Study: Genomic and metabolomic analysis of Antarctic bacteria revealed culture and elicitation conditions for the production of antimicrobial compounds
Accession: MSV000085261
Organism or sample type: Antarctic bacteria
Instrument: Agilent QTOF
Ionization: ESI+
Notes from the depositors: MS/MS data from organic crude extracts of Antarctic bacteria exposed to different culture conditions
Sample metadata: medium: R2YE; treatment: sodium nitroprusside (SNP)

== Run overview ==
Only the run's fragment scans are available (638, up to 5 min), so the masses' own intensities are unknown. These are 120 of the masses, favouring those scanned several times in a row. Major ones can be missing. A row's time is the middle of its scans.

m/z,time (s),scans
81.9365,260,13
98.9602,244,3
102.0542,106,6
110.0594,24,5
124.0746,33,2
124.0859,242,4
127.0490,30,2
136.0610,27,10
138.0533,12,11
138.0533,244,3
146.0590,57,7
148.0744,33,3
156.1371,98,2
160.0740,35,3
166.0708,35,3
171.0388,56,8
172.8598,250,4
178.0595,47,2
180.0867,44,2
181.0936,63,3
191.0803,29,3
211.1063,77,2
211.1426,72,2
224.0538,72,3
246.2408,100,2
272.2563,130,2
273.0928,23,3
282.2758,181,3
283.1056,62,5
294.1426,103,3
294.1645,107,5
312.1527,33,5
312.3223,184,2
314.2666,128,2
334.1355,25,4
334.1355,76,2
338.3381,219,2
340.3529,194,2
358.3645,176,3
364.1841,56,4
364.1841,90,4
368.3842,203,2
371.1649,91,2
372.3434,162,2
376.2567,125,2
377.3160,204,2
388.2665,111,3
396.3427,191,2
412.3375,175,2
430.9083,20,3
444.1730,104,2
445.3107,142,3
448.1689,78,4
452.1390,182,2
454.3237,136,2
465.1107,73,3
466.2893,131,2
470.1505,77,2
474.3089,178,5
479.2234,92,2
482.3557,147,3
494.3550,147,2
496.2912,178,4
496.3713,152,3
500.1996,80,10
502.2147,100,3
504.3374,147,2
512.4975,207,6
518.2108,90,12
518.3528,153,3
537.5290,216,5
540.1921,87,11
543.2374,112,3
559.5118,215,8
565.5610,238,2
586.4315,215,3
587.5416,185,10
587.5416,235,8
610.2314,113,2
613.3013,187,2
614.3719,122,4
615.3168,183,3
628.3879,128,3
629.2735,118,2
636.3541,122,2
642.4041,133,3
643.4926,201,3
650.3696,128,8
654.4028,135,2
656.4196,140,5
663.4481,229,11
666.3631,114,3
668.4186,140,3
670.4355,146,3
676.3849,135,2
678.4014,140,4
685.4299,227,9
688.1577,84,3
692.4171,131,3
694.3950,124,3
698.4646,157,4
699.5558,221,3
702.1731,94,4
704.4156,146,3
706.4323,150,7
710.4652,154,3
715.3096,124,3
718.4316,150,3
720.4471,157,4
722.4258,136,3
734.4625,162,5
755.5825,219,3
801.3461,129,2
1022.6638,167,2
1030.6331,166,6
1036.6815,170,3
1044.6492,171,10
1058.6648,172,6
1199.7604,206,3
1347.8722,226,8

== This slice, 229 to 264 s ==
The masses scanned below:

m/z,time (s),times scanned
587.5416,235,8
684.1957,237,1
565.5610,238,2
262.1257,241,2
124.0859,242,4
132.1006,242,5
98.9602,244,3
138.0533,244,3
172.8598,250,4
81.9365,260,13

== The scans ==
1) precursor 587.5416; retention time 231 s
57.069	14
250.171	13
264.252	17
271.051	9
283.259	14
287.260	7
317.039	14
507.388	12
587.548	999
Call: Tentative composition C36H72N2NaO2+. Another ion of the same compound would help confirm this.

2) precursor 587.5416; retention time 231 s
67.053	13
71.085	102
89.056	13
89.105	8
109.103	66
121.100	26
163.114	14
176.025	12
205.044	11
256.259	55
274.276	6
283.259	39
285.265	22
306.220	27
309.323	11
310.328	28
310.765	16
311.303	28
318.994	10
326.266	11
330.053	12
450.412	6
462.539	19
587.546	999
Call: Tentative composition C36H72N2NaO2+. Another ion of the same compound would help confirm this.

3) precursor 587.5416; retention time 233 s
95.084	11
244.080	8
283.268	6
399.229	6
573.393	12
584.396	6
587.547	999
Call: Composition C36H72N2NaO2+; not identified further. Another ion of the same compound would help confirm this.

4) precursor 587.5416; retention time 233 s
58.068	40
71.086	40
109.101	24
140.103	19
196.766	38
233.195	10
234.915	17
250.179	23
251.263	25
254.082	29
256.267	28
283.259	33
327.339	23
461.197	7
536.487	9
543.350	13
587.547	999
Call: Composition C36H72N2NaO2+; not identified further. Another ion of the same compound would help confirm this.

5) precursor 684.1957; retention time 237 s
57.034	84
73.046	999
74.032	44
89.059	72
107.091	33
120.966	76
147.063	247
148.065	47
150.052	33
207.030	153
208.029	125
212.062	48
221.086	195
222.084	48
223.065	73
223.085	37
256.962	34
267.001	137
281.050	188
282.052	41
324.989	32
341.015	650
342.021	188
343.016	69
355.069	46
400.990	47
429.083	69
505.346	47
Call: Reads as siloxane background ion.

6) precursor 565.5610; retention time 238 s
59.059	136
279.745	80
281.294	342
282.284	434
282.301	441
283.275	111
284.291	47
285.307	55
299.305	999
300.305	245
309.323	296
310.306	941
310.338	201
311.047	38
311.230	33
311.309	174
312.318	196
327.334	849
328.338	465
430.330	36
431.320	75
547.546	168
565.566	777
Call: Tentatively N-[2-(hexadecanoylamino)ethyl]octadecanamide, CCCCCCCCCCCCCCCCCC(=O)NCCNC(=O)CCCCCCCCCCCCCCC or a related isomer (C36H72N2O2, [M+H]+). This scan alone may not settle the call.
Peaks: m/z 59.059 C2H7N2+; m/z 281.294 C18H37N2+; m/z 283.275 C17H35N2O+; m/z 299.305 C18H39N2O+; m/z 309.323 C20H41N2+; m/z 327.334 C20H43N2O+; m/z 565.566 precursor

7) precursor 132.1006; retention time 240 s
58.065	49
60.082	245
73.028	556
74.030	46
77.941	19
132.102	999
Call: Ion C6H14NO2+, likely [M+H]+ of C6H13NO2; structure open.
Peaks: m/z 58.065 C3H8N+ loss of C3H6O2; m/z 60.082 C3H10N+ loss of C3H4O2; m/z 73.028 C3H5O2+ loss of C3H9N; m/z 132.102 precursor

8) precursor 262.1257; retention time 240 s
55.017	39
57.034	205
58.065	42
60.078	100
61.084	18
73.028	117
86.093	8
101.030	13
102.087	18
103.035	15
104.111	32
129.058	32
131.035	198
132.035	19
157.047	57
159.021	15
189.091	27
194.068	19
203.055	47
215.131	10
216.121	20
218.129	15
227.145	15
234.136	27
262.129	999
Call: Tentative composition C11H20NO6+. This scan alone may not settle the call.
Peaks: m/z 55.017 C3H3O+; m/z 57.034 C3H5O+; m/z 58.065 C3H8N+; m/z 73.028 C3H5O2+; m/z 203.055 C8H11O6+ loss of C3H9N; m/z 216.121 C10H18NO4+ loss of CH2O2; m/z 262.129 precursor

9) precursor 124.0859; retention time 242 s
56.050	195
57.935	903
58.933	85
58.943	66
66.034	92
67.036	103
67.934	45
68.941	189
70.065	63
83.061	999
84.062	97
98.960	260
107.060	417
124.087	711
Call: Tentative composition C6H10N3+.
Peaks: m/z 56.050 C3H6N+ loss of C3H4N2; m/z 66.034 C4H4N+ loss of C2H6N2; m/z 70.065 C4H8N+ loss of C2H2N2; m/z 83.061 C4H7N2+ loss of C2H3N; m/z 107.060 C6H7N2+ loss of NH3; m/z 124.087 precursor

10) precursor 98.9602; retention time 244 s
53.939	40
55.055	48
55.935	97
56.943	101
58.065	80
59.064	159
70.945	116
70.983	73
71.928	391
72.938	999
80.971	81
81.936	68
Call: Reads as inorganic or metal-containing ion.

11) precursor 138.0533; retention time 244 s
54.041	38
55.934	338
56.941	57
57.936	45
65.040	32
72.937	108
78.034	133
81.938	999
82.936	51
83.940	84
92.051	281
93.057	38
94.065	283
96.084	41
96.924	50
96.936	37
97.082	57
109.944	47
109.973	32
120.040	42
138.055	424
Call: Composition C7H8NO2+; not identified further. This scan alone may not settle the call. Much of the strong signal is not assigned to this ion.

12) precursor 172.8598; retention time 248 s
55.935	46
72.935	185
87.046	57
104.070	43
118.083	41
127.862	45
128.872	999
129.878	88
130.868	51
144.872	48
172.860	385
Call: Reads as inorganic or metal-containing ion.

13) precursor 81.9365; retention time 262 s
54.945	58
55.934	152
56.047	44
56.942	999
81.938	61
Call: Reads as inorganic or metal-containing ion.

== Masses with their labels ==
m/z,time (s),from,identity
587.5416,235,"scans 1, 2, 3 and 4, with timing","probably [M+Na]+ of the molecule that gives 565.5610 (tentatively N-[2-(hexadecanoylamino)ethyl]octadecanamide or an isomer), usually a lab contaminant"
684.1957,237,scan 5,probably a siloxane background ion
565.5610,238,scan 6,"tentatively N-[2-(hexadecanoylamino)ethyl]octadecanamide or an isomer, C36H72N2O2 [M+H]+, usually a lab contaminant"
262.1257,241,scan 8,tentatively C11H20NO6+
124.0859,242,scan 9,tentatively C6H10N3+
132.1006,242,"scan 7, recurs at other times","probably C6H13NO2 [M+H]+ (perhaps background, or a peak's tail)"
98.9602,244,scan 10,probably an inorganic or metal-containing ion
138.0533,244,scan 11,probably C7H8NO2+ (the spectrum may be mixed)
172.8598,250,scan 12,probably an inorganic or metal-containing ion
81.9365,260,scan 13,probably an inorganic or metal-containing ion

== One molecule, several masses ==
- At 238 s, 2 masses probably come from one molecule, tentatively N-[2-(hexadecanoylamino)ethyl]octadecanamide or an isomer (C36H72N2O2), usually a lab contaminant: 565.5610 [M+H]+ and 587.5416 [M+Na]+.